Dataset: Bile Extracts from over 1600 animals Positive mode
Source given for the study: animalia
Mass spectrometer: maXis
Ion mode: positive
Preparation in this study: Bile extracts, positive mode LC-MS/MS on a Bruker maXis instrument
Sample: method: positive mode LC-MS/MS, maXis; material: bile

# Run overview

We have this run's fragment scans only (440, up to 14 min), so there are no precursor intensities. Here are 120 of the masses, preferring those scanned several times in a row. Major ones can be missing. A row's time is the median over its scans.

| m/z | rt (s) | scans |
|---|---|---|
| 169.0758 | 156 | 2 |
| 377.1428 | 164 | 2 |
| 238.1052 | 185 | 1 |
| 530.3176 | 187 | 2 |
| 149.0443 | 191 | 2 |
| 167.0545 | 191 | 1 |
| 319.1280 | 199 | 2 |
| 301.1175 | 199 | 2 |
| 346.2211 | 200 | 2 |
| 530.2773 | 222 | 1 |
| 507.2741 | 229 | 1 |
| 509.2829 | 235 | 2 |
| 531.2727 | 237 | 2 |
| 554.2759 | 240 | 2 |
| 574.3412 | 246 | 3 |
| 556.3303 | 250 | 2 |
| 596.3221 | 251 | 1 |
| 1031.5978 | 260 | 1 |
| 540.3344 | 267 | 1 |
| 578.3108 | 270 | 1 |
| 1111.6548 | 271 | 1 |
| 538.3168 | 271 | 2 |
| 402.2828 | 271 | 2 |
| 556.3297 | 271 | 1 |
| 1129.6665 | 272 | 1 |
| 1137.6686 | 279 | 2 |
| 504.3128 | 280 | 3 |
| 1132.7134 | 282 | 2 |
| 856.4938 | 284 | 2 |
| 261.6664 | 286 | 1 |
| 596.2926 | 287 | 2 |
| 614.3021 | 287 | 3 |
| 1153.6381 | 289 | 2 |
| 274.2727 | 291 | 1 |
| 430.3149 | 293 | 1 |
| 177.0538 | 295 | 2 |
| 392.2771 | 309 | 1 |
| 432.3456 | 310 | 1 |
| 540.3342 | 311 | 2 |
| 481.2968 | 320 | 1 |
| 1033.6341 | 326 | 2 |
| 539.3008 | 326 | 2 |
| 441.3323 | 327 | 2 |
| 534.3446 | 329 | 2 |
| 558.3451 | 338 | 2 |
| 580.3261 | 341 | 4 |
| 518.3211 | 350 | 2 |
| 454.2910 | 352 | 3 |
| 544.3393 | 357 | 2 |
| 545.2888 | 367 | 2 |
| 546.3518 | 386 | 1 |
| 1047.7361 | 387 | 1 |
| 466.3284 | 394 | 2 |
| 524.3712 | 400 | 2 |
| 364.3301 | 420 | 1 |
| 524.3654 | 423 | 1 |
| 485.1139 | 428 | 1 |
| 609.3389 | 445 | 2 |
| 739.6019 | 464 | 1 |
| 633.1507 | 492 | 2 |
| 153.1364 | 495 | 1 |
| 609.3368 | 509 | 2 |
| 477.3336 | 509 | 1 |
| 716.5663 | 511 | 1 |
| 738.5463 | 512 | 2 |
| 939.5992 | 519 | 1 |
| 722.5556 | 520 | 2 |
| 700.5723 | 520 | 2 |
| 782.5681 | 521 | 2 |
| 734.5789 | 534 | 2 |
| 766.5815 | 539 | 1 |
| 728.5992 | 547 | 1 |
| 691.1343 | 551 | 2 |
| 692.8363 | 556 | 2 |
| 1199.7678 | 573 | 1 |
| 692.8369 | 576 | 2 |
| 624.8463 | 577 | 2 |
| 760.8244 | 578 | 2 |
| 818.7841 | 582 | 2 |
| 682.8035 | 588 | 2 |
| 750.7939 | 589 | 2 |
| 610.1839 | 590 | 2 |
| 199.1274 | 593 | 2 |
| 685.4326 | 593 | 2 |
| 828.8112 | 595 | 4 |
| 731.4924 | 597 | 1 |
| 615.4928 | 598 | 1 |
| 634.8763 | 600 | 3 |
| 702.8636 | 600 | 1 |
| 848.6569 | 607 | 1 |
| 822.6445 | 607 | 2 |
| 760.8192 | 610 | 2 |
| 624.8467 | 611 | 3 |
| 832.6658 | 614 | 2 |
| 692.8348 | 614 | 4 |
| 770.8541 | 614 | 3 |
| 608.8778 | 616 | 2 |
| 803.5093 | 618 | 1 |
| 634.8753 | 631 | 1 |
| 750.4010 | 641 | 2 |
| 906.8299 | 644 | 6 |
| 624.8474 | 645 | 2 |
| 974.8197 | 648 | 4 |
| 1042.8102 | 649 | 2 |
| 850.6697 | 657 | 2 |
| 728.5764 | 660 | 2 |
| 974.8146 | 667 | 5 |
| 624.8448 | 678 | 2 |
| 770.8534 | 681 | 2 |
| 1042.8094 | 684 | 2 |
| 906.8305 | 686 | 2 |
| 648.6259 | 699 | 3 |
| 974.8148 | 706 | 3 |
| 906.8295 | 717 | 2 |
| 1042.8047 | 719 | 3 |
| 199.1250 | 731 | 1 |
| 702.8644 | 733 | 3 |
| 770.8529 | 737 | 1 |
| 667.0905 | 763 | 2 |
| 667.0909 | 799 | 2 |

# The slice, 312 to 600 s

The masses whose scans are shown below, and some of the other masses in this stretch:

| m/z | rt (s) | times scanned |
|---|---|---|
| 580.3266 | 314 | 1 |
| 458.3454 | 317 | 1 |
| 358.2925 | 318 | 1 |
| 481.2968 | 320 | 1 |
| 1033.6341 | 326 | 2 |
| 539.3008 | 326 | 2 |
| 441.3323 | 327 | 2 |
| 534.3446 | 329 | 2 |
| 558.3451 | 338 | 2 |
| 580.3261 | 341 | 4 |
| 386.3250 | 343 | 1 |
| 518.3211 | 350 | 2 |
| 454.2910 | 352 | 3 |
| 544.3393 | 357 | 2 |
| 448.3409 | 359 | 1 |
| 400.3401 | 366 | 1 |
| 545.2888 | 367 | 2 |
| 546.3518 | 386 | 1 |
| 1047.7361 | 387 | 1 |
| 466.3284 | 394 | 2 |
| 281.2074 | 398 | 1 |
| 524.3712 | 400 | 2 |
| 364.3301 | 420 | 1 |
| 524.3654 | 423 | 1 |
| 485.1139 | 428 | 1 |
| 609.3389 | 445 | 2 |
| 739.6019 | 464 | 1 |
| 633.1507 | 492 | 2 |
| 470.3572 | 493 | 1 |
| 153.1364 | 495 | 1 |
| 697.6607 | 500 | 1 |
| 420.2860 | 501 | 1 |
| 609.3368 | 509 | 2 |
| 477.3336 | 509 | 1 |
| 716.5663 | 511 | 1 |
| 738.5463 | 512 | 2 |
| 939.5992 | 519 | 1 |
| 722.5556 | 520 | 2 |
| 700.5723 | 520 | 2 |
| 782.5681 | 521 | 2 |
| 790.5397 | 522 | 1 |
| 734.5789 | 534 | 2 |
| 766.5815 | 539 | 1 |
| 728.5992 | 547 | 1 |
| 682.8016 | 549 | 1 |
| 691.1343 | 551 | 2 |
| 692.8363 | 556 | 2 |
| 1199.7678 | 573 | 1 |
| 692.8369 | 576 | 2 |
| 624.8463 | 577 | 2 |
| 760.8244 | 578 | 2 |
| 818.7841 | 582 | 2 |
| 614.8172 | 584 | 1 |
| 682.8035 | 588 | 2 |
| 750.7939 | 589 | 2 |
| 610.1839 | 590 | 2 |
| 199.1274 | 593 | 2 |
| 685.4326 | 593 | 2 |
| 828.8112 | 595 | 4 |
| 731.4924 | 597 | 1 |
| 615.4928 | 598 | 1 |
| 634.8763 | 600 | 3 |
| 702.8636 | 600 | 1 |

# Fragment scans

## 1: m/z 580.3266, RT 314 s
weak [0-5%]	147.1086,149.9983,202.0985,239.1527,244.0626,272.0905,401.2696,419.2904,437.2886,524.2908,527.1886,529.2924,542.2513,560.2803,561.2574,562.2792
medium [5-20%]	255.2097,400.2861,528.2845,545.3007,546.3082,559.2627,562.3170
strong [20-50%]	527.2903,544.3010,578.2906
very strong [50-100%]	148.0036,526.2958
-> Ion C29H51NNaO7S+, likely [M+Na]+ of C29H51NO7S; structure open. Class: Steroids and steroid derivatives.
Annotated peaks: 562.3170 = C29H49NNaO6S+ | 255.2097 = C19H27+ | 148.0036 = C2H7NNaO3S+

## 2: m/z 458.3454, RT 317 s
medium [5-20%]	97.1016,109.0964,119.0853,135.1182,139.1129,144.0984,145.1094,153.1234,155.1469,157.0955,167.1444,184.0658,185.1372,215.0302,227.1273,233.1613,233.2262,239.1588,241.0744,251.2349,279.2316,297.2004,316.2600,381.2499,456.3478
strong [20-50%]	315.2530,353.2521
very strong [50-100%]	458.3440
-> Best ion formula, uncertain: C25H48NO6+. A better scan would help confirm this.

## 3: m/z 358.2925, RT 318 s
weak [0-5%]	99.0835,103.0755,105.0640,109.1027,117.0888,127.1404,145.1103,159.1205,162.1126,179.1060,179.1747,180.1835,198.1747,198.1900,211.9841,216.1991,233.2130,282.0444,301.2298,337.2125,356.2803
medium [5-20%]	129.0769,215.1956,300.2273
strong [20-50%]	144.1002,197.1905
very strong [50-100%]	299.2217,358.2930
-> Best ion formula, uncertain: C20H40NO4+. A better scan would help confirm this.
Annotated peaks: 358.2930 = C20H40NO4+ precursor | 299.2217 = C17H31O4+ | 197.1905 = C13H25O+ | 162.1126 = C7H16NO3+ | 144.1002 = C7H14NO2+

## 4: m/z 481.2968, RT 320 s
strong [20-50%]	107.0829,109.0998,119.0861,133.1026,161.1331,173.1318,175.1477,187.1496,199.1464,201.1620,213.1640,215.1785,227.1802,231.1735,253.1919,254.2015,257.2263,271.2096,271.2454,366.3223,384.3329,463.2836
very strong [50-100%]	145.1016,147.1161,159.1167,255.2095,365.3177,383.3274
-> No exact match. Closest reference: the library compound, CC(CCCC(C)(O)COS(=O)(=O)O)C1CCC2C3C(O)CC4CC(O)CCC4(C)C3CC(O)C12C ([M+H-2H2O]+ 497.2931), shifted by -15.9949 (-O). Ion formula C27H45O5S+. The formula is firmer than the structure.
Annotated peaks: 463.2836 = C27H43O4S+ | 383.3274 = C27H43O+ | 271.2454 = C17H35S+ | 257.2263 = C19H29+ | 255.2095 = C19H27+ | 254.2015 = C19H26+• | 253.1919 = C19H25+ | 227.1802 = C14H27S+ | 215.1785 = C16H23+ | 213.1640 = C16H21+ | 201.1620 = C15H21+ | 199.1464 = C15H19+ | 187.1496 = C11H23S+ | 175.1477 = C13H19+ | 173.1318 = C13H17+ | 159.1167 = C12H15+ | 147.1161 = C11H15+ | 145.1016 = C11H13+ | 119.0861 = C9H11+ | 109.0998 = C8H13+

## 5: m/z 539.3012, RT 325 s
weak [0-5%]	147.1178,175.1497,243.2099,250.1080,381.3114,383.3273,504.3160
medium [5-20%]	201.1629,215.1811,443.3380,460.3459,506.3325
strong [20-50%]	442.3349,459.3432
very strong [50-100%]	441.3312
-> Ion C27H48NaO7S+, likely [M+Na]+ of C27H48O7S; structure open. Class: Steroids and steroid derivatives.
Annotated peaks: 459.3432 = C27H48NaO4+ | 441.3312 = C27H46NaO3+ | 381.3114 = C25H42NaO+ | 215.1811 = C13H27S+ | 201.1629 = C15H21+

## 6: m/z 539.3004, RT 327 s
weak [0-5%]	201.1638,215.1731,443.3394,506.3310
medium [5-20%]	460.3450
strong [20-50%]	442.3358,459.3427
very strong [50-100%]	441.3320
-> Ion C27H48NaO7S+, likely [M+Na]+ of C27H48O7S; structure open. Class: Steroids and steroid derivatives.
Annotated peaks: 459.3427 = C27H48NaO4+ | 441.3320 = C27H46NaO3+ | 201.1638 = C15H21+

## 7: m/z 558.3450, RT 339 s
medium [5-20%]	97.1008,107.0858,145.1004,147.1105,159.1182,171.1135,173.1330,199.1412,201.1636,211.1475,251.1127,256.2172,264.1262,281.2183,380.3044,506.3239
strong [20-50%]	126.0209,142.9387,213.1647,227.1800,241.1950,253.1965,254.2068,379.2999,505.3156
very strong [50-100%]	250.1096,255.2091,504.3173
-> Tentatively CC(CCCC(C)C1CCC2C3C(O)CC4CC(O)CCC4(C)C3CC(O)C12C)C(=O)NCCS(=O)(=O)O or a related isomer (C29H51NO7S, [M+H]+). Class: Steroids and steroid derivatives.
Annotated peaks: 505.3156 = C26H49O7S+ | 264.1262 = C11H22NO4S+ | 256.2172 = C19H28+• | 255.2091 = C19H27+ | 253.1965 = C16H29S+ | 250.1096 = C10H20NO4S+ | 241.1950 = C18H25+ | 213.1647 = C13H25S+ | 211.1475 = C16H19+ | 201.1636 = C15H21+ | 173.1330 = C13H17+ | 145.1004 = C11H13+ | 126.0209 = C2H8NO3S+ | 107.0858 = C8H11+ | 97.1008 = C7H13+
Chance of each structure for C29H51NO7S [M+H]+: CC(CCCC(C)C1CCC2C3C(O)CC4CC(O)CCC4(C)C3CC(O)C12C)C(=O)NCCS(=O)(=O)O: 0.27 | CC(CCCC(C)C1C(O)CC2C3C(O)CC4CC(O)CCC4(C)C3CCC21C)C(=O)NCCS(=O)(=O)O (in silico): 0.06 | CC(CCCC(C)C1CCC2C3C(O)CC4CC(O)CC(O)C4(C)C3CCC12C)C(=O)NCCS(=O)(=O)O: 0.05 | not listed: 0.62

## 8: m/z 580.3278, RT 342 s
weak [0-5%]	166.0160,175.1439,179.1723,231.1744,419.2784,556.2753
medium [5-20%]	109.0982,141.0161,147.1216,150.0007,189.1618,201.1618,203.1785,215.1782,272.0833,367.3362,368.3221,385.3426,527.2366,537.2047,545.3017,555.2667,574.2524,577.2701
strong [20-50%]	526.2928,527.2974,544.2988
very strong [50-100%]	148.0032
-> Comes out with scan 7, and the two masses fit one molecule, C29H51NO7S, as [M+H]+ there and [M+Na]+ here. So this ion is probably C29H51NNaO7S+.
Annotated peaks: 231.1744 = C16H23O+ | 215.1782 = C16H23+ | 203.1785 = C15H23+ | 166.0160 = C4H8NO4S+ | 141.0161 = C4H6NaO4+
Chance of each structure for C29H51NO7S [M+Na]+: CC(CCCC(C)C1CCC2C3C(O)CC4CC(O)CCC4(C)C3CC(O)C12C)C(=O)NCCS(=O)(=O)O: 0.10 | CC(CCCC(C)C1CCC2C3C(O)CC4CC(O)CC(O)C4(C)C3CCC12C)C(=O)NCCS(=O)(=O)O: 0.06 | not listed: 0.84

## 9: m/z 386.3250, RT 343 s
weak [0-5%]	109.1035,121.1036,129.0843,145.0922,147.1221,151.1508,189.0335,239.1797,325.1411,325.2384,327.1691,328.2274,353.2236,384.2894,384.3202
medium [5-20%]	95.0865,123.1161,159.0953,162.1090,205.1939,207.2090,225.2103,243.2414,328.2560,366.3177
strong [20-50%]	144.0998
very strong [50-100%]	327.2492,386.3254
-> Ion formula C22H44NO4+; adduct and structure open.

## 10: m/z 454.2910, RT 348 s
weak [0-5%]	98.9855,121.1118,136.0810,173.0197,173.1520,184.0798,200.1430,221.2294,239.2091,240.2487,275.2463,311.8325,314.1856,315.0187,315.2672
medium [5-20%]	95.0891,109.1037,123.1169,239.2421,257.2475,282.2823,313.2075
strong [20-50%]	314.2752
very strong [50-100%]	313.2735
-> Level 3: LPE 16:0 | C21H44NO7P | [M+H]+.
Annotated peaks: 313.2735 = C19H37O3+ | 257.2475 = C16H33O2+ | 173.0197 = C3H10O6P+ | 123.1169 = C9H15+

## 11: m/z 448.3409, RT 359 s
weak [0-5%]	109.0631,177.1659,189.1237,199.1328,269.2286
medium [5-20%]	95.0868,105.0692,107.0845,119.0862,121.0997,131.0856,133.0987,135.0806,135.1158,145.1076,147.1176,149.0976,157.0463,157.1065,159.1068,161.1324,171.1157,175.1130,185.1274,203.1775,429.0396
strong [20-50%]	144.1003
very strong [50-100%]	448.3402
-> Ion formula C27H46NO4+; adduct and structure open.

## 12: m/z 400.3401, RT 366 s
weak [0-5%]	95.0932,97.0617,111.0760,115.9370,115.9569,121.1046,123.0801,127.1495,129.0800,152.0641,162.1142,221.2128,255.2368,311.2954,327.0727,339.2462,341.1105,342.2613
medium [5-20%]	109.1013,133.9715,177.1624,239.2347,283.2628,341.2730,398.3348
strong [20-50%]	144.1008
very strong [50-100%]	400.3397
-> Ion formula C23H46NO4+; adduct and structure open. Class: Fatty Acyls.
Annotated peaks: 400.3397 = C23H46NO4+ precursor | 342.2613 = C19H36NO4+ | 311.2954 = C20H39O2+ | 283.2628 = C18H35O2+ | 239.2347 = C16H31O+ | 177.1624 = C13H21+ | 144.1008 = C7H14NO2+ | 123.0801 = C8H11O+ | 109.1013 = C8H13+

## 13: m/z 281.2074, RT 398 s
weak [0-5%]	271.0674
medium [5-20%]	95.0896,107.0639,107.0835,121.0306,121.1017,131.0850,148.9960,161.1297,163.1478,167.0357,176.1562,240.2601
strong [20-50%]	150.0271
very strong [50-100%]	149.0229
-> Unassigned.

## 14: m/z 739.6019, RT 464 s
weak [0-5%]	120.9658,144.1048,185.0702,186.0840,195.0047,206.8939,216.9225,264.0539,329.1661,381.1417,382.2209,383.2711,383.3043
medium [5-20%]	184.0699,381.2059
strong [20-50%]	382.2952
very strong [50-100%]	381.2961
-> Ion formula C42H84NaO8+; adduct and structure open.

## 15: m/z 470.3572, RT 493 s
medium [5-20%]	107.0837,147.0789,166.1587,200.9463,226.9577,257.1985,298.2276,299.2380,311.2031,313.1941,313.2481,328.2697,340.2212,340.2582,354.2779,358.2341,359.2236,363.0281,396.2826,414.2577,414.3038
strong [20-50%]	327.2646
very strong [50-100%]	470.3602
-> Fragments with one fitting formula: 166.1587 C11H20N+. Ranked ion formulas (unconfirmed): C25H48N3O5+, score 0.15.

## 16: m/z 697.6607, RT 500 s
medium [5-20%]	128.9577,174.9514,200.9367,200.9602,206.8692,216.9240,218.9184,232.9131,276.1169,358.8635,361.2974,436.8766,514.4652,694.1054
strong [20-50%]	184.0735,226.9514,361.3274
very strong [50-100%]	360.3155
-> Best ion formula, uncertain: C44H86N2NaO2+. A better scan would help confirm this.

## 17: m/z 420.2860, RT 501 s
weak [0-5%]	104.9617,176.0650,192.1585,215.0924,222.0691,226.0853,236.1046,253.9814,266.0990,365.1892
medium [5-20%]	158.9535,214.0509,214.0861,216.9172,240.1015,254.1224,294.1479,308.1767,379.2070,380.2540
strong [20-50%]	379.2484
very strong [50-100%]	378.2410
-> Ranked ion formulas (unconfirmed): C28H38NO2+, score 0.11.

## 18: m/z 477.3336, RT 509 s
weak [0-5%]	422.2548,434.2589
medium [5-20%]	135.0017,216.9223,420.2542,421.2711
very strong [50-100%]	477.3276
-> Best ion formula, uncertain: C30H46NaO3+. Another ion of the same compound would help confirm this.

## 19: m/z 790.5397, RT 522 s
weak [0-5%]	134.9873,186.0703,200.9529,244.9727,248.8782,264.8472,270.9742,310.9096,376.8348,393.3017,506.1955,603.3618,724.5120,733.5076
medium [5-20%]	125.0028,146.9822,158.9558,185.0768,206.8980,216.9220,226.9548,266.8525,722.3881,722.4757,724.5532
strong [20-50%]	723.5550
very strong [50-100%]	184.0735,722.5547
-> Best ion formula, uncertain: C45H77NO8P+.
Annotated peaks: 722.4757 = C40H69NO8P+

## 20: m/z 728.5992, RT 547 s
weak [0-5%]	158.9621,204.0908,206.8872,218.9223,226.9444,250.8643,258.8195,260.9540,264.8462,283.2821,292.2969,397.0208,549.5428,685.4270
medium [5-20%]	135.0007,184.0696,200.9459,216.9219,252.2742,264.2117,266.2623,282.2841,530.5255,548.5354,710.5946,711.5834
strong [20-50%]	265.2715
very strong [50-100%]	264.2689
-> Level 3: HexCer 18:1;O2/18:0 | C42H81NO8 | [M+H]+.
Annotated peaks: 710.5946 = C42H80NO7+ | 548.5354 = C36H70NO2+ | 530.5255 = C36H68NO+ | 264.2689 = C18H34N+

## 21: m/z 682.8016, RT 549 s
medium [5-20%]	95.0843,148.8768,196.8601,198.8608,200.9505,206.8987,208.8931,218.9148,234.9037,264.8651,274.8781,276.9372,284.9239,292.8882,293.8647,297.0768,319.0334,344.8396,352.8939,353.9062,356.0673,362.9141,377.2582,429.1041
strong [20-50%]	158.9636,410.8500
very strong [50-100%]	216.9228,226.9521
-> Likely inorganic or metal-containing ion.

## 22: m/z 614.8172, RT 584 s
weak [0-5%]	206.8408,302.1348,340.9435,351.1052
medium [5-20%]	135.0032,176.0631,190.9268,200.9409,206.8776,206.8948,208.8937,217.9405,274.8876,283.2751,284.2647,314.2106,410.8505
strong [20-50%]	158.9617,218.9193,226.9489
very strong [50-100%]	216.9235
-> Likely inorganic or metal-containing ion.

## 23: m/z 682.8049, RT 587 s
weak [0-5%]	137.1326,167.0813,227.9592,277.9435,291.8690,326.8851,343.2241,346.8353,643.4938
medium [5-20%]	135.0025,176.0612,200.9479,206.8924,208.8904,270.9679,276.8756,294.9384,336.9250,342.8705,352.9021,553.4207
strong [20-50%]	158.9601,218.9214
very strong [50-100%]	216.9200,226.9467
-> Likely inorganic or metal-containing ion.

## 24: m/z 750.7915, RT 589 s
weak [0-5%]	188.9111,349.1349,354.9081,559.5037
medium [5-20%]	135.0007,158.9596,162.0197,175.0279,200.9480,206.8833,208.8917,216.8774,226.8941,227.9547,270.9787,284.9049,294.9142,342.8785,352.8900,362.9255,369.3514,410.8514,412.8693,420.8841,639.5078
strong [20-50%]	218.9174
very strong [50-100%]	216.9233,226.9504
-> Reads as salt cluster ion (C9H9O18Cl2Na12+).

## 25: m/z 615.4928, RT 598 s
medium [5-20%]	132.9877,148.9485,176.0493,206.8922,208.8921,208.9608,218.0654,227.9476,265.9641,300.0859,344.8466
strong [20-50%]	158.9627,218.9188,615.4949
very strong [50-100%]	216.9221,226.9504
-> Best ion formula, uncertain: C37H68NaO5+. A better scan would help confirm this. Some main peaks are unassigned, so the spectrum may be mixed.

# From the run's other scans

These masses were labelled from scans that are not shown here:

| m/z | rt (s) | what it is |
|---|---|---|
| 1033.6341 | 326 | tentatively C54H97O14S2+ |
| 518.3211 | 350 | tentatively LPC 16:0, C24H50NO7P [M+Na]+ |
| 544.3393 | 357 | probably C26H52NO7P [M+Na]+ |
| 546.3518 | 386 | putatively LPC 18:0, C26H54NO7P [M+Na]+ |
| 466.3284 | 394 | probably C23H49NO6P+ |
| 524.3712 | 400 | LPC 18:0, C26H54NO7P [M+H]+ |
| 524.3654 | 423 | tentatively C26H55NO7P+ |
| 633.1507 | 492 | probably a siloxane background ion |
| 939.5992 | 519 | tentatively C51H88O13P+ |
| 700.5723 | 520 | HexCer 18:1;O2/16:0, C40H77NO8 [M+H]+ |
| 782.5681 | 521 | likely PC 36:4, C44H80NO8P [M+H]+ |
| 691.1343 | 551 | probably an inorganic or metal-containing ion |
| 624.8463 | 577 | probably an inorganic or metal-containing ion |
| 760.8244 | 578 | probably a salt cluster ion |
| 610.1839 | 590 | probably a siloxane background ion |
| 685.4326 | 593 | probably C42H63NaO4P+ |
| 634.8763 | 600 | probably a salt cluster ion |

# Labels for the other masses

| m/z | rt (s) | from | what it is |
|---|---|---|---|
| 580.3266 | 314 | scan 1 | probably C29H51NO7S [M+Na]+ |
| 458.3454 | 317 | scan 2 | tentatively C25H48NO6+ |
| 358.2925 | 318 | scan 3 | tentatively C20H40NO4+ |
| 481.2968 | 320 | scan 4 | C27H45O5S+ |
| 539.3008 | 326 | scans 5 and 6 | probably C27H48O7S [M+Na]+ |
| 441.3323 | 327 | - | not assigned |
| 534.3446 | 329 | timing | probably [M+NH4]+ of the molecule that gives 539.3008 (C27H48O7S) |
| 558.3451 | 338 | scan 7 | tentatively CC(CCCC(C)C1CCC2C3C(O)CC4CC(O)CCC4(C)C3CC(O)C12C)C(=O)NCCS(=O)(=O)O or an isomer, C29H51NO7S [M+H]+ |
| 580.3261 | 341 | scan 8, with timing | probably [M+Na]+ of the molecule that gives 558.3451 (C29H51NO7S) |
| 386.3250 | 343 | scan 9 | probably C22H44NO4+ |
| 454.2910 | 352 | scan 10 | LPE 16:0, C21H44NO7P [M+H]+ |
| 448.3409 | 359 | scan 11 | probably C27H46NO4+ |
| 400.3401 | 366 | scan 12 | C23H46NO4+ |
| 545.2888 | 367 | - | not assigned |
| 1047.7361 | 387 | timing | probably [2M+H]+ of the molecule that gives 546.3518 (putatively LPC 18:0) |
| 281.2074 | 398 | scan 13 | not assigned |
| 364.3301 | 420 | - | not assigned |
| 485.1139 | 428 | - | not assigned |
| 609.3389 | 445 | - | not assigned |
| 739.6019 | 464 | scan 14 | C42H84NaO8+ |
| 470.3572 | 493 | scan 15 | not assigned |
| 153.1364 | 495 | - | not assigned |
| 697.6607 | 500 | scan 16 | tentatively C44H86N2NaO2+ |
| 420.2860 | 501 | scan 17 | not assigned |
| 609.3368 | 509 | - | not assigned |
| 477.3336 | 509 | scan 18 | tentatively C30H46NaO3+ |
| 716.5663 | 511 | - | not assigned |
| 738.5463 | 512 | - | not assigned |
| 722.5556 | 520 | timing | probably [M+Na]+ of the molecule that gives 700.5723 (HexCer 18:1;O2/16:0) |
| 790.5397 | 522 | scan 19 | tentatively C45H77NO8P+ |
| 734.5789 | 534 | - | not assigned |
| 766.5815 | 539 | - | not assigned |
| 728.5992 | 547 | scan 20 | HexCer 18:1;O2/18:0, C42H81NO8 [M+H]+ |
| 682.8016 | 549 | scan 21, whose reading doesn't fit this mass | not assigned |
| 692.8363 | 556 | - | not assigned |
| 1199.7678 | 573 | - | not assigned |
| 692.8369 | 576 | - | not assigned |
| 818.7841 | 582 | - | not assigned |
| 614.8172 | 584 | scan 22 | probably an inorganic or metal-containing ion |
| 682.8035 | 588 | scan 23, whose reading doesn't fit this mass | not assigned |
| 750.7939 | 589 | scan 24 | probably a salt cluster ion |
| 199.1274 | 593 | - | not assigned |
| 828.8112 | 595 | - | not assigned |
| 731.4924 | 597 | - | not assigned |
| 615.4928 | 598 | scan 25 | tentatively C37H68NaO5+ (the spectrum may be mixed) |
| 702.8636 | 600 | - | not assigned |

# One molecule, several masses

- At 326 s, 2 masses probably come from one molecule, C27H48O7S: 539.3008 [M+Na]+ and 534.3446 [M+NH4]+.
- At 338 s, 2 masses probably come from one molecule, tentatively CC(CCCC(C)C1CCC2C3C(O)CC4CC(O)CCC4(C)C3CC(O)C12C)C(=O)NCCS(=O)(=O)O or an isomer (C29H51NO7S): 558.3451 [M+H]+ and 580.3261 [M+Na]+.
- At 386 s, 2 masses probably come from one molecule, putatively LPC 18:0 (C26H54NO7P): 546.3518 [M+Na]+ and 1047.7361 [2M+H]+.
- At 520 s, 2 masses probably come from one molecule, HexCer 18:1;O2/16:0 (C40H77NO8): 700.5723 [M+H]+ and 722.5556 [M+Na]+.